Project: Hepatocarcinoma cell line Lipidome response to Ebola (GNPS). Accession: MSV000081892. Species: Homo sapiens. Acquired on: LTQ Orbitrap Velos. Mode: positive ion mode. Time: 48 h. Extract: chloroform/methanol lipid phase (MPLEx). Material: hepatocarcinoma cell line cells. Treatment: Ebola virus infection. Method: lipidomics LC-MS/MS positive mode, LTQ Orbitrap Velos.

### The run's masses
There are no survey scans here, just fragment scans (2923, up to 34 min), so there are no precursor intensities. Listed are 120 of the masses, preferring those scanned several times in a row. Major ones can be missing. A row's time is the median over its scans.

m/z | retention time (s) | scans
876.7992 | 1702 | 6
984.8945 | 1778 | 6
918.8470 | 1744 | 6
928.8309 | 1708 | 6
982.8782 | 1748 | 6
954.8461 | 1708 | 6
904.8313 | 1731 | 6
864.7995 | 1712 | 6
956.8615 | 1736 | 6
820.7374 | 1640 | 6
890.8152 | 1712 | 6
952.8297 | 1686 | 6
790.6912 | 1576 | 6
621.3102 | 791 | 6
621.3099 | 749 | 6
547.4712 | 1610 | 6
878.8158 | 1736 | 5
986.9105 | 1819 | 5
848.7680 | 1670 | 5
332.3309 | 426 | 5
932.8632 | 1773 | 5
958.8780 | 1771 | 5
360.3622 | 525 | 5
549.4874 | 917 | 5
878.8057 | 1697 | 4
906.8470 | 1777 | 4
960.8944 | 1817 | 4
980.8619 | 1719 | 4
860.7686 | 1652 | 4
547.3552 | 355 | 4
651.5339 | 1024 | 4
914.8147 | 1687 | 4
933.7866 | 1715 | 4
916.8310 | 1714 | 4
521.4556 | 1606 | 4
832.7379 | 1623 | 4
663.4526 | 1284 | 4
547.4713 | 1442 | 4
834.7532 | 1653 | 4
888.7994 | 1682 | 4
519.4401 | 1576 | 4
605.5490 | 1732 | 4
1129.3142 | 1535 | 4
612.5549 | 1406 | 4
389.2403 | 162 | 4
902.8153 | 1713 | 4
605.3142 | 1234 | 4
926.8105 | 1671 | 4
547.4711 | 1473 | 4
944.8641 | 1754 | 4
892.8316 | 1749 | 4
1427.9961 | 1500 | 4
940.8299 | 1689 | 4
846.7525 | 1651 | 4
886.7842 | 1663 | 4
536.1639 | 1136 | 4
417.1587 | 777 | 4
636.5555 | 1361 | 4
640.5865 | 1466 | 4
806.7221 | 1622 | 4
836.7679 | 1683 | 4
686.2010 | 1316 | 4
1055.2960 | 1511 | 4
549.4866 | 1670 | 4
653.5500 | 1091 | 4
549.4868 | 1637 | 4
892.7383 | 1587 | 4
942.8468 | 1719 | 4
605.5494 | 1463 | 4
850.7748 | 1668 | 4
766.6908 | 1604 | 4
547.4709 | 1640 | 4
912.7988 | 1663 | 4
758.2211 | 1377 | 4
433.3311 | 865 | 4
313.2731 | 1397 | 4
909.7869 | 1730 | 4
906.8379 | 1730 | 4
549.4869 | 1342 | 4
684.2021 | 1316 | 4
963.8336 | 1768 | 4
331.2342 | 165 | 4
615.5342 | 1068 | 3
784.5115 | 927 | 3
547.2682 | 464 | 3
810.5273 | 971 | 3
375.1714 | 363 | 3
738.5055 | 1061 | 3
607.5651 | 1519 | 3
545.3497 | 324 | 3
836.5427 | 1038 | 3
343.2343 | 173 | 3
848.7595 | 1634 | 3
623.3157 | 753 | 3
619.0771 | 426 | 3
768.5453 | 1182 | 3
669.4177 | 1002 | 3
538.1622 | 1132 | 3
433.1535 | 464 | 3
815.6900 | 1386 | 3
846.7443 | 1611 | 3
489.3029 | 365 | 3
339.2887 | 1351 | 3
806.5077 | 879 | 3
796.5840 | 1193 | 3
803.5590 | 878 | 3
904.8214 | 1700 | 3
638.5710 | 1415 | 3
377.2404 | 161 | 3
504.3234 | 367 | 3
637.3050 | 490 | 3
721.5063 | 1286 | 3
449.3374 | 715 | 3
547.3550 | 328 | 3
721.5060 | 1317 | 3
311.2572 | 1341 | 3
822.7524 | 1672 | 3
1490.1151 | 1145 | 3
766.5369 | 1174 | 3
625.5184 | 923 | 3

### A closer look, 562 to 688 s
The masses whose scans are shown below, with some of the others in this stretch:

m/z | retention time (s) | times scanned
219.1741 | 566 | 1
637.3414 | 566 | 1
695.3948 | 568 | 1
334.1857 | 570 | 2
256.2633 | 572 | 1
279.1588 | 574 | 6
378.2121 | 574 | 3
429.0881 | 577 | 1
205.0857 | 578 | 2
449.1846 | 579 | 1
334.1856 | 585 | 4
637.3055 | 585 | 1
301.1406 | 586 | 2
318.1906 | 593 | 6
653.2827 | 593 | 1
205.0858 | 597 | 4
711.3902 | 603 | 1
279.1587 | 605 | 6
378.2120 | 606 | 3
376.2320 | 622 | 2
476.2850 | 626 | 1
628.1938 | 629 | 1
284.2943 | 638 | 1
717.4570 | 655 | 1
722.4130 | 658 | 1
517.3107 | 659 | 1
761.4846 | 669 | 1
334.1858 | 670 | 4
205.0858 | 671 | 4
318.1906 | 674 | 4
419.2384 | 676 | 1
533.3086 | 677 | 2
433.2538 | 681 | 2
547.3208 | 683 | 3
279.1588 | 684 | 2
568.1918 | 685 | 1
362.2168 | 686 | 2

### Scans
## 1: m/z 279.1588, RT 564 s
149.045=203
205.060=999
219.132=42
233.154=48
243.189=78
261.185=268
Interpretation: The ion is C16H23O4+. A better scan would help confirm this. Much of the strong signal is not assigned to this ion.

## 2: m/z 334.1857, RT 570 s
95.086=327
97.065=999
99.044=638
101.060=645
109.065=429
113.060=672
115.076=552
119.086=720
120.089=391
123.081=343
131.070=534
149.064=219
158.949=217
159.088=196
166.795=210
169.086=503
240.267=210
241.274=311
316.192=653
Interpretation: Best ion formula, uncertain: C15H28NO7+. The call may need more than this one scan. Confidence 0.80.
Assigned peaks:
- 95.086 = C7H11+
- 97.065 = C6H9O+
- 99.044 = C5H7O2+
- 101.060 = C5H9O2+
- 109.065 = C7H9O+
- 113.060 = C6H9O2+
- 115.076 = C6H11O2+
- 119.086 = C9H11+
- 123.081 = C8H11O+
- 131.070 = C6H11O3+
- 169.086 = C9H13O3+ (loss of C6H15NO4)

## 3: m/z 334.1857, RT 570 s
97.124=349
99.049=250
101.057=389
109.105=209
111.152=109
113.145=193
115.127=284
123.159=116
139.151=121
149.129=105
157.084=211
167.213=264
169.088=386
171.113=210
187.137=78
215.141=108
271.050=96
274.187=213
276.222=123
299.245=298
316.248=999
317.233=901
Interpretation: Small ions: 171.113 C8H15N2O2+, 149.129 C6H17N2O2+.

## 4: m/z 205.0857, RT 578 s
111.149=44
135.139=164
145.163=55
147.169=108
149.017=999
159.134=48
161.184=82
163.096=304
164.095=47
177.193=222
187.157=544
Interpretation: Best ion formula, uncertain: C12H13O3+. May be an in-source fragment. Much of the strong signal is not assigned to this ion.

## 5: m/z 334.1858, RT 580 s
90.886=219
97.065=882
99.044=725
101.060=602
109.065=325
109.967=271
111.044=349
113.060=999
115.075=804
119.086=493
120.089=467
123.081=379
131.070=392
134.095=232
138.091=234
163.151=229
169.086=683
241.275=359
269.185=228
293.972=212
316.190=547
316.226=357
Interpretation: Best ion formula, uncertain: C15H28NO7+. The call may need more than this one scan. Confidence 0.80.
Assigned peaks:
- 97.065 = C6H9O+
- 99.044 = C5H7O2+
- 101.060 = C5H9O2+
- 109.065 = C7H9O+
- 111.044 = C6H7O2+
- 113.060 = C6H9O2+
- 115.075 = C6H11O2+
- 119.086 = C9H11+
- 123.081 = C8H11O+
- 131.070 = C6H11O3+
- 169.086 = C9H13O3+ (loss of C6H15NO4)

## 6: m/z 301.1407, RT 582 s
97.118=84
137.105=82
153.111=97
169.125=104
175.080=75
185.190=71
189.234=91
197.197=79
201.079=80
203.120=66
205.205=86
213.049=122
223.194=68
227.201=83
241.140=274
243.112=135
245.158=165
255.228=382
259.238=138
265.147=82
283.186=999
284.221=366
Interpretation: The ion is C16H22NaO4+. This ion alone may not settle the call. Much of the strong signal is not assigned to this ion.

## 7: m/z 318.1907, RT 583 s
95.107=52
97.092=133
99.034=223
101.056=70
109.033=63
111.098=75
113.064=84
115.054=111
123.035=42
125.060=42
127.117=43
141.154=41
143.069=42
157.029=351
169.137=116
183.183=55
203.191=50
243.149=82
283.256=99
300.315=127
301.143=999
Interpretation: The ion is C15H28NO6+. A better scan would help confirm this. Much of the strong signal is not assigned to this ion.

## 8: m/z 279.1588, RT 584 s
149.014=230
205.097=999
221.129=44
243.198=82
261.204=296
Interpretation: The ion is C16H23O4+. A better scan would help confirm this. Much of the strong signal is not assigned to this ion.

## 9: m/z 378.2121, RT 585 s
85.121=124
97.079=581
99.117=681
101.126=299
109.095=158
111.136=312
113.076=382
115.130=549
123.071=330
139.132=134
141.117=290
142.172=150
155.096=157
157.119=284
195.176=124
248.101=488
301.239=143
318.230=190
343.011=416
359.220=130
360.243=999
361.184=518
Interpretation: Small ions: 99.117 C7H15+.

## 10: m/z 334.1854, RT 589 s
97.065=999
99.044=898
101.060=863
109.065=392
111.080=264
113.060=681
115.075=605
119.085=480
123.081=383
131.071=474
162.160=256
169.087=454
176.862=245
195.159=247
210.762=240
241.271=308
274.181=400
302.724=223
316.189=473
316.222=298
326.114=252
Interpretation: Best ion formula, uncertain: C15H28NO7+. The call may need more than this one scan. Confidence 0.81.
Assigned peaks:
- 97.065 = C6H9O+
- 99.044 = C5H7O2+
- 101.060 = C5H9O2+
- 109.065 = C7H9O+
- 111.080 = C7H11O+
- 113.060 = C6H9O2+
- 115.075 = C6H11O2+
- 119.085 = C9H11+
- 123.081 = C8H11O+
- 131.071 = C6H11O3+
- 169.087 = C9H13O3+ (loss of C6H15NO4)

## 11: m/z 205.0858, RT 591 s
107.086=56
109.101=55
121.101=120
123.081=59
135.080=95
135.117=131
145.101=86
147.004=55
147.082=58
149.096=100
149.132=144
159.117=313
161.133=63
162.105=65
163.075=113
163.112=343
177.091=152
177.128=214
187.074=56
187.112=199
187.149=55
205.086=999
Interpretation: Best ion formula, uncertain: C12H13O3+. A better scan would help confirm this.

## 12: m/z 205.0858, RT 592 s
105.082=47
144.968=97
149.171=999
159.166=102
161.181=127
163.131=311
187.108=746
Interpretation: Best ion formula, uncertain: C12H13O3+. A better scan would help confirm this. Much of the strong signal is not assigned to this ion.

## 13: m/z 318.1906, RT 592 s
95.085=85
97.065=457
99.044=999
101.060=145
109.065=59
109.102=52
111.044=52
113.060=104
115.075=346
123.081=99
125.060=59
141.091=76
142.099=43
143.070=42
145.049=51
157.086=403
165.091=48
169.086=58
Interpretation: C15H28NO6+; most likely C15H24O6 as [M+NH4]+. No structure assigned. Confidence 0.88.
Assigned peaks:
- 95.085 = C7H11+
- 97.065 = C6H9O+
- 99.044 = C5H7O2+
- 101.060 = C5H9O2+
- 109.065 = C7H9O+
- 109.102 = C8H13+
- 111.044 = C6H7O2+
- 113.060 = C6H9O2+
- 115.075 = C6H11O2+
- 123.081 = C8H11O+ (loss of C7H17NO5)
- 125.060 = C7H9O2+ (loss of C8H19NO4)
- 141.091 = C8H13O2+ (loss of C7H15NO4)
- 143.070 = C7H11O3+ (loss of C8H17NO3)
- 145.049 = C6H9O4+ (loss of C9H19NO2)
- 157.086 = C8H13O3+ (loss of C7H15NO3)
- 165.091 = C10H13O2+
- 169.086 = C9H13O3+ (loss of C6H15NO3)
Chance of each structure for C15H24O6 [M+NH4]+:
- CC=COC1C(C2COC(C)(C)O2)OC2OC(C)(C)OC21 0.11
- other 0.89

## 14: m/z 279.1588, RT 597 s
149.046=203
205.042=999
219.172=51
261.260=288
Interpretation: The ion is C16H23O4+. A better scan would help confirm this. Much of the strong signal is not assigned to this ion.

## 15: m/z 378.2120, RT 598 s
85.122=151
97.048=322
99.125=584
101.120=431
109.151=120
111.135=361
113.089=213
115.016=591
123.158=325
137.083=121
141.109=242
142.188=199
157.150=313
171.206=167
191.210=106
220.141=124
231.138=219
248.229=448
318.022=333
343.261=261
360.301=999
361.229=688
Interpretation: No confident match or formula.

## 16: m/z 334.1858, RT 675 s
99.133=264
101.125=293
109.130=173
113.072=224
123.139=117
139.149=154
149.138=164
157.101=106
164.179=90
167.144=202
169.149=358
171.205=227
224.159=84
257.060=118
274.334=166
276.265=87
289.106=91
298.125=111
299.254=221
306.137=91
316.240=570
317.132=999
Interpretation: Best ion formula, uncertain: C15H28NO7+. A better scan would help confirm this. Much of the strong signal is not assigned to this ion.

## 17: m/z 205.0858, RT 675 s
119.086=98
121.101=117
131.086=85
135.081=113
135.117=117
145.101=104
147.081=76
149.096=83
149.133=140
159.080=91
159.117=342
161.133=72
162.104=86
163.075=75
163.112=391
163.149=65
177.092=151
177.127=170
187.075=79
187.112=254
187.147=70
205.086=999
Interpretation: Best ion formula, uncertain: C12H13O3+. A better scan would help confirm this.

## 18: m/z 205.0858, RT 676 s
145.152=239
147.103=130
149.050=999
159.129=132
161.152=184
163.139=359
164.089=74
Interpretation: The ion is C12H13O3+. A better scan would help confirm this. Much of the strong signal is not assigned to this ion.

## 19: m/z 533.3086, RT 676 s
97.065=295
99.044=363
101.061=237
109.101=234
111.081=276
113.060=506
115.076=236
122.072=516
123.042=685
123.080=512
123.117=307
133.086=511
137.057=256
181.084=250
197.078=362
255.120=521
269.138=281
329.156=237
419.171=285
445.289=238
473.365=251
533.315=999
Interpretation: Best ion formula, uncertain: C30H45O8+. A better scan would help confirm this.

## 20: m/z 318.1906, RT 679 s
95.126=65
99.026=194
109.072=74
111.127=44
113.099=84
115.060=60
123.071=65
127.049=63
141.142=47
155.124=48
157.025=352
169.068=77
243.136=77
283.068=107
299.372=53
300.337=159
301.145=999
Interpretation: The ion is C15H28NO6+. A better scan would help confirm this. Much of the strong signal is not assigned to this ion.

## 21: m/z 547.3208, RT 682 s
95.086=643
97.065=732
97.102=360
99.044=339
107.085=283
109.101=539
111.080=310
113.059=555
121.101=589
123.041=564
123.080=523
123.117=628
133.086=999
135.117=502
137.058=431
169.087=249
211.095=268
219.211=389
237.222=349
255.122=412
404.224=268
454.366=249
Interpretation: Small ions: 135.117 C10H15+, 133.086 C6H13O3+, 123.117 C9H15+, 123.080 C8H11O+, 121.101 C9H13+, 109.101 C8H13+, 99.044 C5H7O2+, 97.102 C7H13+, 97.065 C6H9O+, 95.086 C7H11+.

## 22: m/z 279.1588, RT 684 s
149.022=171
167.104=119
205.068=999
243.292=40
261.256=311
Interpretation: Best ion formula, uncertain: C16H23O4+. Much of the strong signal is not assigned to this ion.

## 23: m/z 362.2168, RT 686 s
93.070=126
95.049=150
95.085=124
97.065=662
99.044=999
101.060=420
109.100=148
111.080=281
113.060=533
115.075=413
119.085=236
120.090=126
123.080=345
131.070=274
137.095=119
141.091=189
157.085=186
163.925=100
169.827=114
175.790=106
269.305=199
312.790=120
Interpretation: C17H32NO7+; most likely C17H28O7 as [M+NH4]+. No structure assigned. Confidence 0.77.
Assigned peaks:
- 93.070 = C7H9+
- 95.049 = C6H7O+
- 95.085 = C7H11+
- 97.065 = C6H9O+
- 99.044 = C5H7O2+
- 101.060 = C5H9O2+
- 111.080 = C7H11O+
- 113.060 = C6H9O2+
- 115.075 = C6H11O2+
- 119.085 = C9H11+
- 123.080 = C8H11O+
- 131.070 = C6H11O3+
- 141.091 = C8H13O2+

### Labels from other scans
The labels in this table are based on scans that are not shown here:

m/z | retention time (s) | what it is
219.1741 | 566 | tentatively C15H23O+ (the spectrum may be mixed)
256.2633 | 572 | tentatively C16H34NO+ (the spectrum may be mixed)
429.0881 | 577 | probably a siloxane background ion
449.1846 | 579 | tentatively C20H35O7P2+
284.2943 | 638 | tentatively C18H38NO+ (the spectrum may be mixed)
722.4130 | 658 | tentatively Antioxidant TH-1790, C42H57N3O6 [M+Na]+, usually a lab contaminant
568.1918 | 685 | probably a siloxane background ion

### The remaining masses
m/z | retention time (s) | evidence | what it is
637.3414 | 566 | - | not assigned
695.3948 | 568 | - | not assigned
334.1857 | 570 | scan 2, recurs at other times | tentatively C15H28NO7+ (perhaps background, or a peak's tail)
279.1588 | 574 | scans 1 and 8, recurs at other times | probably C16H23O4+ (the spectrum may be mixed) (perhaps background, or a peak's tail)
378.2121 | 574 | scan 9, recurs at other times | not assigned (perhaps background, or a peak's tail)
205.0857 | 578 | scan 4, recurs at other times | tentatively C12H13O3+ (the spectrum may be mixed) (perhaps background, or a peak's tail)
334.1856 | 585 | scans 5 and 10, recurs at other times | tentatively C15H28NO7+ (perhaps background, or a peak's tail)
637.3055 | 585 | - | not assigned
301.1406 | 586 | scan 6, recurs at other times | probably C16H22NaO4+ (the spectrum may be mixed) (perhaps background, or a peak's tail)
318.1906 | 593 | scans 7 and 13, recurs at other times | probably C15H24O6 [M+NH4]+ (perhaps background, or a peak's tail)
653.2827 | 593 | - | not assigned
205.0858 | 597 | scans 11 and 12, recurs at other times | tentatively C12H13O3+ (perhaps background, or a peak's tail)
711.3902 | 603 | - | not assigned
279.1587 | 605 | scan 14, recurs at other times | probably C16H23O4+ (the spectrum may be mixed) (perhaps background, or a peak's tail)
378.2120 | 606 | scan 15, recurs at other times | not assigned (perhaps background, or a peak's tail)
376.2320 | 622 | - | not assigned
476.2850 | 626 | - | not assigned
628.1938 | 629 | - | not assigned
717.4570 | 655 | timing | probably [M+NH4]+ of the molecule that gives 722.4130 (tentatively Antioxidant TH-1790), usually a lab contaminant
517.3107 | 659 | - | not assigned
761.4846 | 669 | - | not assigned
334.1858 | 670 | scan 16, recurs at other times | tentatively C15H28NO7+ (the spectrum may be mixed) (perhaps background, or a peak's tail)
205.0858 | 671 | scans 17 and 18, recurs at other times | tentatively C12H13O3+ (perhaps background, or a peak's tail)
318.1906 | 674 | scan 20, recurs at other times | probably C15H28NO6+ (the spectrum may be mixed) (perhaps background, or a peak's tail)
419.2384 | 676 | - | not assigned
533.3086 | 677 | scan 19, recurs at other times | tentatively C30H45O8+ (perhaps background, or a peak's tail)
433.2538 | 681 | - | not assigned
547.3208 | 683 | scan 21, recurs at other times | not assigned (perhaps background, or a peak's tail)
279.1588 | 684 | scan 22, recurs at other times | tentatively C16H23O4+ (the spectrum may be mixed) (perhaps background, or a peak's tail)
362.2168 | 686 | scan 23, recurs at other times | probably C17H28O7 [M+NH4]+ (perhaps background, or a peak's tail)

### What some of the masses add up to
- At 658 s, 2 masses probably come from one molecule, tentatively Antioxidant TH-1790 (C42H57N3O6), usually a lab contaminant: 722.4130 [M+Na]+ and 717.4570 [M+NH4]+.